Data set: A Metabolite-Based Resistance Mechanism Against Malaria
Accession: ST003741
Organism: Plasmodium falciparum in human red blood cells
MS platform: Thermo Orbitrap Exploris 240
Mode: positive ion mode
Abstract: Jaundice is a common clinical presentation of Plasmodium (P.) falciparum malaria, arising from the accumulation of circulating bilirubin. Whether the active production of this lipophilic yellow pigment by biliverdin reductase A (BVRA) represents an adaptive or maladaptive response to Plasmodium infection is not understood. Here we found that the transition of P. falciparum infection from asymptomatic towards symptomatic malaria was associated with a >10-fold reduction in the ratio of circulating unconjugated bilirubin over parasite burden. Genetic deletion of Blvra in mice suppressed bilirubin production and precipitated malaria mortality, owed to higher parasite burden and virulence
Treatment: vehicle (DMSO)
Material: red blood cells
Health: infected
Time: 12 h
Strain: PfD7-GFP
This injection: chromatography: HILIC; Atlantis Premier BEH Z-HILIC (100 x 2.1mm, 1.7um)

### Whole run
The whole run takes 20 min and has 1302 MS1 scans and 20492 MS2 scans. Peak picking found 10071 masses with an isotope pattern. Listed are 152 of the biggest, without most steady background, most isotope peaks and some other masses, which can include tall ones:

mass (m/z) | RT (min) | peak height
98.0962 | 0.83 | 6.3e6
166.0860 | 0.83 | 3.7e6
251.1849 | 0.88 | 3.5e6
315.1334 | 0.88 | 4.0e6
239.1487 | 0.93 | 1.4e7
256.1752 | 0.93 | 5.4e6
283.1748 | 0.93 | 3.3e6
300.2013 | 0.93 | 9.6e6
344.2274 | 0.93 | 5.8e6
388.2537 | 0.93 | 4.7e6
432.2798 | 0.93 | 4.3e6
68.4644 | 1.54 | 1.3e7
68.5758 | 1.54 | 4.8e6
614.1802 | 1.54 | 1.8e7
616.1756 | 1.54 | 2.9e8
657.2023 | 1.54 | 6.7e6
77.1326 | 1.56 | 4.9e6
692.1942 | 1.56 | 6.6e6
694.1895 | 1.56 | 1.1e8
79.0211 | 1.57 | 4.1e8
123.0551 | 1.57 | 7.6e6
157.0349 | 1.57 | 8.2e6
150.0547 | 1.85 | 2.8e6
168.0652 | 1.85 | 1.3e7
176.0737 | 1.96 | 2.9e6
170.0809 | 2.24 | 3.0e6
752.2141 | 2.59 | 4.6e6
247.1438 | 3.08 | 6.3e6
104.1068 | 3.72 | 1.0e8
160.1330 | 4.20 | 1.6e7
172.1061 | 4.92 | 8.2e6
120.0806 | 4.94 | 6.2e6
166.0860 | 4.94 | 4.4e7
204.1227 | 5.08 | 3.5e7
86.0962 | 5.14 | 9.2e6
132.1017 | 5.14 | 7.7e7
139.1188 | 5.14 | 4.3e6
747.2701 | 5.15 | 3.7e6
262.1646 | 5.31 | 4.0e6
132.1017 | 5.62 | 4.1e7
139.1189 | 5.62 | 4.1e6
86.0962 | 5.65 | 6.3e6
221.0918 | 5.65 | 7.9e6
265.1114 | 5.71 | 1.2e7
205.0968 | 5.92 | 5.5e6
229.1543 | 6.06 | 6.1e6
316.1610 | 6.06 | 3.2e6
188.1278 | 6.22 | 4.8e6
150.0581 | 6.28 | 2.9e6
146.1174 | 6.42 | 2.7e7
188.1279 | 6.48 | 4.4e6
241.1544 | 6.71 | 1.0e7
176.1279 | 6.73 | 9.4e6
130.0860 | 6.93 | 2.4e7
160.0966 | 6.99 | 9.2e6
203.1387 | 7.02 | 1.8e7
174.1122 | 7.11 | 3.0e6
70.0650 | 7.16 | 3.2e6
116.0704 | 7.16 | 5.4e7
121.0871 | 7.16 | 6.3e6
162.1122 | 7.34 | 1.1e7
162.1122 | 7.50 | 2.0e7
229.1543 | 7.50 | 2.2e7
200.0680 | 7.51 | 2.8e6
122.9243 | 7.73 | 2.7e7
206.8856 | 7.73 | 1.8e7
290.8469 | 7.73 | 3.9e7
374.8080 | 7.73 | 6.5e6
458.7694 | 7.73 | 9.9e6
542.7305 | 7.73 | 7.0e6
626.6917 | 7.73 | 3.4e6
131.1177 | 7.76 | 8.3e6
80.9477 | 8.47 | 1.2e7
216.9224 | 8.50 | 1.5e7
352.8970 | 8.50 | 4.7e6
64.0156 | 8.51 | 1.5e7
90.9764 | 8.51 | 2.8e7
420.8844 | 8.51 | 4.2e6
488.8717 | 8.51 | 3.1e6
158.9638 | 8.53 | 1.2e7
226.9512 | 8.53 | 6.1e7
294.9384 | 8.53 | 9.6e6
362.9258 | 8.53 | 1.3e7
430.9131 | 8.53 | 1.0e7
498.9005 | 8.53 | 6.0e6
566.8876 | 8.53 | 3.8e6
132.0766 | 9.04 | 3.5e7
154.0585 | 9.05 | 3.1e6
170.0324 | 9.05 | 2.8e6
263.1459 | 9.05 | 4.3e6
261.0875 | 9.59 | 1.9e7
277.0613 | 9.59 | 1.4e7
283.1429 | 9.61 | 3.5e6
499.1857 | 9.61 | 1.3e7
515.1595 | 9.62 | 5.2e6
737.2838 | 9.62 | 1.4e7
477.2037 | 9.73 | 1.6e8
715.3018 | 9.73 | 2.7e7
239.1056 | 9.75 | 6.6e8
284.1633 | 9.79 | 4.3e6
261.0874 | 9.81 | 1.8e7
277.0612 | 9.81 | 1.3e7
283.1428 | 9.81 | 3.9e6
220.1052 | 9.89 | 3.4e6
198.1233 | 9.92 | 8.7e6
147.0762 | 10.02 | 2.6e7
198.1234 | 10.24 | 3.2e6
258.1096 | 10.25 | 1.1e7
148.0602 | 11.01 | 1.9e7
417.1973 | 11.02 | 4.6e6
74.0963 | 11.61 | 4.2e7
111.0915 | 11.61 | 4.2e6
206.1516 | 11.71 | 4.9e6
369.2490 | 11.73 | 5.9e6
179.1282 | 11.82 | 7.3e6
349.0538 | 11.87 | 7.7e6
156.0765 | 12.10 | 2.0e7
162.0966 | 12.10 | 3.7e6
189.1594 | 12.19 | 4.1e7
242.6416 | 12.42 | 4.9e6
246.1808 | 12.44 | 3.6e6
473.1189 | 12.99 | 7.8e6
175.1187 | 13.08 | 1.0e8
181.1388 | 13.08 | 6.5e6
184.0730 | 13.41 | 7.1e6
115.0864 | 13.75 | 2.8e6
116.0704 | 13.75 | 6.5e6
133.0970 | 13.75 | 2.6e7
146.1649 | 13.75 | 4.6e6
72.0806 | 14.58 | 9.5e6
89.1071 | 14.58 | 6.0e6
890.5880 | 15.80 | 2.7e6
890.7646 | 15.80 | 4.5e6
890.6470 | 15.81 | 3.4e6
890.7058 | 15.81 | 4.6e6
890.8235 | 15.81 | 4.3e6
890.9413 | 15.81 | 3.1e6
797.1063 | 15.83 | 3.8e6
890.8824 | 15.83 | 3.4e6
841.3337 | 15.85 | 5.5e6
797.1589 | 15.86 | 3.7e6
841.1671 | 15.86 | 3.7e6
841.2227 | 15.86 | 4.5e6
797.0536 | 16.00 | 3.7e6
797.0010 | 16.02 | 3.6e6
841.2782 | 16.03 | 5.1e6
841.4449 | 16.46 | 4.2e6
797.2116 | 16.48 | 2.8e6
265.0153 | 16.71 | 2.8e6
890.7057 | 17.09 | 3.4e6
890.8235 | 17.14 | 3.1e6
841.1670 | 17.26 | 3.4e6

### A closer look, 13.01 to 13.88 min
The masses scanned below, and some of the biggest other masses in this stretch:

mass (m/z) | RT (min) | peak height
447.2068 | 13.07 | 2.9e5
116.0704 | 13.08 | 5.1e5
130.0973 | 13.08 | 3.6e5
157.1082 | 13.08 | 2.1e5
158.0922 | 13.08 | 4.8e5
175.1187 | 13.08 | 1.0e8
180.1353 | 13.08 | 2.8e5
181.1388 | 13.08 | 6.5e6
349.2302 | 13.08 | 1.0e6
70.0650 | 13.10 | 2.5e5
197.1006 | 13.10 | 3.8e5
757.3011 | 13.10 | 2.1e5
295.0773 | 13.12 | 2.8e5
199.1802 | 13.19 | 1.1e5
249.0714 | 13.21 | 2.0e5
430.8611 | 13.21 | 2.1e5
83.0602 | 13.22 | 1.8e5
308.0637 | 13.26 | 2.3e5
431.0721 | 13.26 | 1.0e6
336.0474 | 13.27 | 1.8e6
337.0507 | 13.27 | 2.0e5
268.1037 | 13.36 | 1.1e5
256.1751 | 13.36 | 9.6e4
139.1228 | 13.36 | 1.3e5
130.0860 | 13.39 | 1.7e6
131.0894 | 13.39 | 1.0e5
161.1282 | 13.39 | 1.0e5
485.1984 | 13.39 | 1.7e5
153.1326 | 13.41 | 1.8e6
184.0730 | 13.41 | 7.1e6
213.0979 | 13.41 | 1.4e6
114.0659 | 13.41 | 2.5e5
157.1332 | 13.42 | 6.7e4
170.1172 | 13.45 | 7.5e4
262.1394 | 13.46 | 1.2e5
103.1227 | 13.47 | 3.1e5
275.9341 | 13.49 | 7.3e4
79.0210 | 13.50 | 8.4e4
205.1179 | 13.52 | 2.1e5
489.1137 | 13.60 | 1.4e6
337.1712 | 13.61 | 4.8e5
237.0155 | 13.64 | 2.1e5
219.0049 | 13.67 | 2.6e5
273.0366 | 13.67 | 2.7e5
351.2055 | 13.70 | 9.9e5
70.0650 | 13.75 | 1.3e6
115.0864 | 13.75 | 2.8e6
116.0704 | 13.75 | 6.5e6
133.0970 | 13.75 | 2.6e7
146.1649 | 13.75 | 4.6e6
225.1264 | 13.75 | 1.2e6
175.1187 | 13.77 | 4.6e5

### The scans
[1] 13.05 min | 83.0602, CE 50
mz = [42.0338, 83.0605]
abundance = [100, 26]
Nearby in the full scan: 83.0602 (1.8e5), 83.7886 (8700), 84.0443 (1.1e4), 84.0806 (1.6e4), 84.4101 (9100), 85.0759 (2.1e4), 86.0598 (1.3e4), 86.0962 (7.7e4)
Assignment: Composition C4H7N2+; not identified further. A better scan would help confirm this. Estimated probability 0.98.
Assigned peaks: 42.0338: C2H4N+ loss of C2H3N; 83.0605: precursor

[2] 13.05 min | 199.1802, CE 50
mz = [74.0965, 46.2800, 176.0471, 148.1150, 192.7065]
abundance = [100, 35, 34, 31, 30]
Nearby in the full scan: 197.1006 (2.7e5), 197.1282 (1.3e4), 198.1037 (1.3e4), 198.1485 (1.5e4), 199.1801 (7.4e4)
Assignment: C11H23N2O+; most likely C11H22N2O as [M+H]+. No structure assigned. Some main peaks are unassigned, so the spectrum may be mixed.

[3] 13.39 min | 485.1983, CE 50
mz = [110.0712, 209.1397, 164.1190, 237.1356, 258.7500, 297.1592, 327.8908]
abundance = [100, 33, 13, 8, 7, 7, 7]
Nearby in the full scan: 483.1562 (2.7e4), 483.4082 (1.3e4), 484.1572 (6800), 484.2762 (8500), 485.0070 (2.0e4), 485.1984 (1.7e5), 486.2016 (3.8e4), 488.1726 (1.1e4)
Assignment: C19H29N6O9+; most likely C19H28N6O9 as [M+H]+. No structure assigned. Estimated probability 0.98. Class: Polypeptides.
Assigned peaks: 110.0712: C5H8N3+; 164.1190: C9H14N3+; 209.1397: C10H17N4O+
Structure candidates for C19H28N6O9 [M+H]+, most likely first: CC(C)C(NC(=O)C(N)Cc1cnc[nH]1)C(=O)NC(CC(=O)O)C(=O)NC(CC(=O)O)C(=O)O (in silico): 0.14; none of these: 0.86

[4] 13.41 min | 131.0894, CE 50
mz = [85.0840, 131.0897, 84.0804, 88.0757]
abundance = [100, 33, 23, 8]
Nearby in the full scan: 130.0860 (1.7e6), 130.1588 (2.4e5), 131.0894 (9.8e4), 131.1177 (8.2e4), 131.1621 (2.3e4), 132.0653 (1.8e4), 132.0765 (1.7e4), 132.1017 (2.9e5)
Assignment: Composition C6H12NO2+; not identified further. The selected precursor is its M+1 isotope peak. The spectrum may be mixed.

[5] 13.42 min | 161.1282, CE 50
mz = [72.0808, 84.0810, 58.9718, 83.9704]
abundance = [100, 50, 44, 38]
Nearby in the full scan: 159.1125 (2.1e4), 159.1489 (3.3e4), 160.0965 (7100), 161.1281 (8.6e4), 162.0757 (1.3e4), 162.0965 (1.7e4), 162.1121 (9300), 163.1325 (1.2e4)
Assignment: Composition C7H17N2O2+; not identified further. Estimated probability 1.00. Class: Carboxylic acids and derivatives.
Assigned peaks: 72.0808: C4H10N+ loss of C3H7NO2; 84.0810: C5H10N+ loss of C2H7NO2

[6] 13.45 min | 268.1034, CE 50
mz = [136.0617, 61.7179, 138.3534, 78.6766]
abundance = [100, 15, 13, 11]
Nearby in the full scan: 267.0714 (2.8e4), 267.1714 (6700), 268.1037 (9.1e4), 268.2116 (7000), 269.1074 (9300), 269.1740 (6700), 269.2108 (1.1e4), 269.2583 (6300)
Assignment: Composition C10H14N5O4+; not identified further. A better scan would help confirm this. Estimated probability 0.97.
Assigned peaks: 136.0617: C5H6N5+
Structure candidates for C10H13N5O4 [M+H]+, most likely first: 2-(hydroxymethyl)-5-(2-imino-1H-purin-9-yl)oxolane-3,4-diol, N=c1nc2c(c[nH]1)ncn2C1OC(CO)C(O)C1O: 0.14; Adenosine, Nc1ncnc2c1ncn2C1OC(CO)C(O)C1O: 0.05; Nc1nncc2c1ncn2C1OC(CO)C(O)C1O: 0.04; none of these: 0.77

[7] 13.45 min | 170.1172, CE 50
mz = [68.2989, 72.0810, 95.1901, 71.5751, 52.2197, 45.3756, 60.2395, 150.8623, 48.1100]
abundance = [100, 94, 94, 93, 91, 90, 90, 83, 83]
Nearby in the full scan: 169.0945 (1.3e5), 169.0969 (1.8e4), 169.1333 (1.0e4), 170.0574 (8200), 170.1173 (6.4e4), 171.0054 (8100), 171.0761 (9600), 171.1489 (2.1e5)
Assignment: Composition C9H16NO2+; not identified further. A better scan would help confirm this. Some main peaks are unassigned, so the spectrum may be mixed.

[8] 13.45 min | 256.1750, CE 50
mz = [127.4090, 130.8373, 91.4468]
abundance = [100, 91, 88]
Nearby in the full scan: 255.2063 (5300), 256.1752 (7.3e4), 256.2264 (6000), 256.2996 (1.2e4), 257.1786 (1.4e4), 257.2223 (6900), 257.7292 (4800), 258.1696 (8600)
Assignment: Tentative composition C10H26NO6+. Another ion of the same compound would help confirm this. Some main peaks are unassigned, so the spectrum may be mixed.

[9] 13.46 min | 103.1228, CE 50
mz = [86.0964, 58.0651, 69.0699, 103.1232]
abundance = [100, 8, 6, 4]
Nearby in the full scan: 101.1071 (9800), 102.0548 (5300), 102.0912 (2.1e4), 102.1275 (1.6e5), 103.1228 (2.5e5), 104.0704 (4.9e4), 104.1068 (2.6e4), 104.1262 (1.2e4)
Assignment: [M+H]+ of C5H14N2, probably Cadaverine, NCCCCCN. Estimated probability 0.75. Class: Organonitrogen compounds.
Assigned peaks: 58.0651: C3H8N+ loss of C2H7N; 86.0964: C5H12N+ loss of NH3; 103.1232: precursor
Structure candidates for C5H14N2 [M+H]+, most likely first: Cadaverine, NCCCCCN: 0.75; none of these: 0.25

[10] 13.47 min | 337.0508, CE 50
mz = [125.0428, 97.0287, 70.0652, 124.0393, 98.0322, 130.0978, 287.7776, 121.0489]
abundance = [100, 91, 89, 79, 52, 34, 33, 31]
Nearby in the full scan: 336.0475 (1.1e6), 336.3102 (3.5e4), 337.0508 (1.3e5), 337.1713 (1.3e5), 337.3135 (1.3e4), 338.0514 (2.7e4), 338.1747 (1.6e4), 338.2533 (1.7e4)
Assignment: Composition C11H15NO9P+; not identified further. The selected precursor is its M+1 isotope peak. Estimated probability 0.93. The spectrum may be mixed.

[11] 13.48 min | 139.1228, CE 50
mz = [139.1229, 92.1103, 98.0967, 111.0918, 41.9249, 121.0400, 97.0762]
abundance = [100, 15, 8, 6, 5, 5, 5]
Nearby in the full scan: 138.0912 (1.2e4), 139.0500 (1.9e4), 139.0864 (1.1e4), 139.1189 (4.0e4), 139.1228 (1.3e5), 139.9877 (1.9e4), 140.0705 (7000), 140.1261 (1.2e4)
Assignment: Composition C8H15N2+; not identified further.

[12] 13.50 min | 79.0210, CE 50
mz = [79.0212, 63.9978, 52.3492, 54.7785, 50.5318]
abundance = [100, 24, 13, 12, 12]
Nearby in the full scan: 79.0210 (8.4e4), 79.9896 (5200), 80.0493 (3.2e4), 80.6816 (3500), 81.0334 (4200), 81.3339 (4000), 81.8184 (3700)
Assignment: Composition C2H7OS+; not identified further. A better scan would help confirm this.

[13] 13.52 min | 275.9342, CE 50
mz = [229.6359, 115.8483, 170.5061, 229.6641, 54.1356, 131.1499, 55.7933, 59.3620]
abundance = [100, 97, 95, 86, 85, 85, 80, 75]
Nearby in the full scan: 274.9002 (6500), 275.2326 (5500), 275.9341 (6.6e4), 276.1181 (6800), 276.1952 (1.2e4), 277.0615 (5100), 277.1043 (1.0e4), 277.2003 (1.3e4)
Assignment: Reads as inorganic or metal-containing ion. A better scan would help confirm this. Estimated probability 0.78.

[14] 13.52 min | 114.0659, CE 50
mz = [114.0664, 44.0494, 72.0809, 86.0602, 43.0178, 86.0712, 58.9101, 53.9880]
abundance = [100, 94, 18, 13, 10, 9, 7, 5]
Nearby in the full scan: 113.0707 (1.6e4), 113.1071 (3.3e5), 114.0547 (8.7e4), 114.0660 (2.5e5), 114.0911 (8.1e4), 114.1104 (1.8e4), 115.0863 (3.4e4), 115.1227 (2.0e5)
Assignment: [M+H]+ of C4H7N3O, probably Creatinine, CN1CC(=O)NC1=N. Estimated probability 0.87. Class: Carboxylic acids and derivatives.
Assigned peaks: 43.0178: C2H3O+ loss of C2H5N3; 44.0494: C2H6N+ loss of C2H2N2O; 86.0712: C3H8N3+ loss of CO; 114.0664: precursor
Structure candidates for C4H7N3O [M+H]+, most likely first: Creatinine, CN1CC(=O)NC1=N: 0.87; none of these: 0.13

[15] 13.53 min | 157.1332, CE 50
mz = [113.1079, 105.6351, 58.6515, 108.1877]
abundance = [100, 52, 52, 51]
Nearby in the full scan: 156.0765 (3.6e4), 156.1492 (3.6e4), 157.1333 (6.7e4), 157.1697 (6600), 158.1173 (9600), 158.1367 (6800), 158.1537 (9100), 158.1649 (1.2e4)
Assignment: Composition C8H17N2O+; not identified further. A better scan would help confirm this. Some main peaks are unassigned, so the spectrum may be mixed.

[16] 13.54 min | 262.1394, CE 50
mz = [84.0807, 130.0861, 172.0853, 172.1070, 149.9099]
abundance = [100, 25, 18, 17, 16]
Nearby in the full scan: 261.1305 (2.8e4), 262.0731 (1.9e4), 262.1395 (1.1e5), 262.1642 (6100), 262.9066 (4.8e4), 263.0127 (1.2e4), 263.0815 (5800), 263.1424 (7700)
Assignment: C10H20N3O5+; most likely C10H19N3O5 as [M+H]+. No structure assigned. Estimated probability 0.70.
Assigned peaks: 84.0807: C5H10N+; 130.0861: C6H12NO2+; 172.1070: C7H14N3O2+ loss of C3H6O3
Structure candidates for C10H19N3O5 [M+H]+, most likely first: Alpha-Aspartyl-lysine, NCCCCC(NC(=O)C(N)CC(=O)O)C(=O)O: 0.29; none of these: 0.71

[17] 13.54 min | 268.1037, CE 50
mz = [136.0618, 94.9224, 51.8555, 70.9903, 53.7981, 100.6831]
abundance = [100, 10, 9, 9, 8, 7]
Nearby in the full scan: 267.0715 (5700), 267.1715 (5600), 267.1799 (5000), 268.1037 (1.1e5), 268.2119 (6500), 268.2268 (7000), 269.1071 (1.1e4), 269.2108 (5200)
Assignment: Composition C10H14N5O4+; not identified further. Estimated probability 0.96.
Assigned peaks: 136.0618: C5H6N5+
Structure candidates for C10H13N5O4 [M+H]+, most likely first: 2-(hydroxymethyl)-5-(2-imino-1H-purin-9-yl)oxolane-3,4-diol, N=c1nc2c(c[nH]1)ncn2C1OC(CO)C(O)C1O: 0.16; Adenosine, Nc1ncnc2c1ncn2C1OC(CO)C(O)C1O: 0.05; 2-(6-aminopurin-9-yl)oxane-3,4,5-triol, Nc1ncnc2c1ncn2C1OCC(O)C(O)C1O: 0.05; none of these: 0.74

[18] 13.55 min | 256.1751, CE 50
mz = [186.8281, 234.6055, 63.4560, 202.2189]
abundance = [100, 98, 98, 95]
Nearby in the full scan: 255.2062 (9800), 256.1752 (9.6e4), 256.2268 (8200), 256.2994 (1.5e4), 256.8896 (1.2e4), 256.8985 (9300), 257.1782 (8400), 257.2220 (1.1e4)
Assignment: Tentative composition C10H26NO6+. Another ion of the same compound would help confirm this. Some main peaks are unassigned, so the spectrum may be mixed.

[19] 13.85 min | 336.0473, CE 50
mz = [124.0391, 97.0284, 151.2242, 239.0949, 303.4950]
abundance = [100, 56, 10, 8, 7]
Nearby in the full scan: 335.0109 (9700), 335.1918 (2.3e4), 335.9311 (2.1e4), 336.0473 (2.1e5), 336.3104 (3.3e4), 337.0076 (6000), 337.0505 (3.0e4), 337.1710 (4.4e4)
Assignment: nicotinate mononucleotide, O=C([O-])c1ccc[n+](C2OC(COP(=O)(O)O)C(O)C2O)c1; C11H14NO9P, [M+H]+. No standard was run. Estimated probability 0.93.
Assigned peaks: 97.0284: C5H5O2+; 124.0391: C6H6NO2+ (*[n+]1cccc(C(=O)[O-])c1)
Structure candidates for C11H14NO9P [M+H]+, most likely first: nicotinate mononucleotide, O=C([O-])c1ccc[n+](C2OC(COP(=O)(O)O)C(O)C2O)c1: 0.93; none of these: 0.07

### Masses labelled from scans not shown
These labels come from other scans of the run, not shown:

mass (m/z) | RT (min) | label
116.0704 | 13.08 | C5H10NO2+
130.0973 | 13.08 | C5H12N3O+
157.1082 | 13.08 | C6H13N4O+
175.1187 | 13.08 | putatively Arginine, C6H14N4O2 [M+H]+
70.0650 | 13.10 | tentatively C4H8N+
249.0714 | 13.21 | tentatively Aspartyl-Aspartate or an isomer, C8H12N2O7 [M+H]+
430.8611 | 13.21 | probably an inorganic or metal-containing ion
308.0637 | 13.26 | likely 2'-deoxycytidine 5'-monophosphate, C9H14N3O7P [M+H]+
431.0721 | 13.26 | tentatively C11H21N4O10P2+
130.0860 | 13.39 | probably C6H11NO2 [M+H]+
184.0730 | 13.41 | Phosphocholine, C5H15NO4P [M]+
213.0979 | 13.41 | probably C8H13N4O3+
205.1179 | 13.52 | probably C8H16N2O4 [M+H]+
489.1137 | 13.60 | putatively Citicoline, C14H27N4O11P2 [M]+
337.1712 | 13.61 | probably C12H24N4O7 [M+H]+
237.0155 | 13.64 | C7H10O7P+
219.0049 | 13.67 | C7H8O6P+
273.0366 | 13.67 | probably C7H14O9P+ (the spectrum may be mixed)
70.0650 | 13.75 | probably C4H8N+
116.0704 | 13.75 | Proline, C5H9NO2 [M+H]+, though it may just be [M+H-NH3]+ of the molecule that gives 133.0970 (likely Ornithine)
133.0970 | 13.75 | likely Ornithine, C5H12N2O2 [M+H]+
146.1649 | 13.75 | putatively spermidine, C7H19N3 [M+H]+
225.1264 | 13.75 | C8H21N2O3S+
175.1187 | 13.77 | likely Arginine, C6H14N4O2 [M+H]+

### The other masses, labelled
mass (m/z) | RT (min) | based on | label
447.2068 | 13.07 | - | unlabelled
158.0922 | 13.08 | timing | probably [M+H-NH3]+ of the molecule that gives 175.1187 (putatively Arginine)
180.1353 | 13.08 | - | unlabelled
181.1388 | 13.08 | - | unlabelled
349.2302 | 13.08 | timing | probably [2M+H]+ of the molecule that gives 175.1187 (putatively Arginine)
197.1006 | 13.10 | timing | probably [M+Na]+ of the molecule that gives 175.1187 (putatively Arginine)
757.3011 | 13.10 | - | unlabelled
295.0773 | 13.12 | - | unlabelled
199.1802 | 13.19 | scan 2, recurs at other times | probably C11H22N2O [M+H]+ (the spectrum may be mixed) (perhaps background, or a peak's tail)
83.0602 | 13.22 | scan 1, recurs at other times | probably C4H7N2+ (perhaps background, or a peak's tail)
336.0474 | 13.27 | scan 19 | nicotinate mononucleotide, C11H14NO9P [M+H]+
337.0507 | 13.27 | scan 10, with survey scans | probably an isotope peak of 336.0474
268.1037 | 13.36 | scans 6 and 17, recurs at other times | probably C10H14N5O4+ (perhaps background, or a peak's tail)
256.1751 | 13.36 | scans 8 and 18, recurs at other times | tentatively C10H26NO6+ (the spectrum may be mixed) (perhaps background, or a peak's tail)
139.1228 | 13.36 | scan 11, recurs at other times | probably C8H15N2+ (perhaps background, or a peak's tail)
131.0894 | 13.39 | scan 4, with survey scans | probably an isotope peak of 130.0860
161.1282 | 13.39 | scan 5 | C7H17N2O2+
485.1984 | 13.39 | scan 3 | probably C19H28N6O9 [M+H]+
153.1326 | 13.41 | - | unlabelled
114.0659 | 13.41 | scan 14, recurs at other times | likely Creatinine, C4H7N3O [M+H]+ (perhaps background, or a peak's tail)
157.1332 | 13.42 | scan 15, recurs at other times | probably C8H17N2O+ (the spectrum may be mixed) (perhaps background, or a peak's tail)
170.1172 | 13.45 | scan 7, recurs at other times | probably C9H16NO2+ (the spectrum may be mixed) (perhaps background, or a peak's tail)
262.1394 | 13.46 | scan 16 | probably C10H19N3O5 [M+H]+
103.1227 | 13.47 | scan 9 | likely Cadaverine, C5H14N2 [M+H]+
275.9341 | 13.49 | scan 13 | probably an inorganic or metal-containing ion
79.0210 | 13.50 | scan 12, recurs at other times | probably C2H7OS+ (perhaps background, or a peak's tail)
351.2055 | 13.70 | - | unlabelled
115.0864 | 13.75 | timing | probably [M+H-H2O]+ of the molecule that gives 133.0970 (likely Ornithine)

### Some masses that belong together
- At 13.08 min, 4 masses probably come from one molecule, putatively Arginine (C6H14N4O2): 175.1187 [M+H]+, 197.1006 [M+Na]+, 349.2302 [2M+H]+ and 158.0922 [M+H-NH3]+.
- At 13.75 min, 2 masses probably come from one molecule, likely Ornithine (C5H12N2O2): 133.0970 [M+H]+ and 115.0864 [M+H-H2O]+.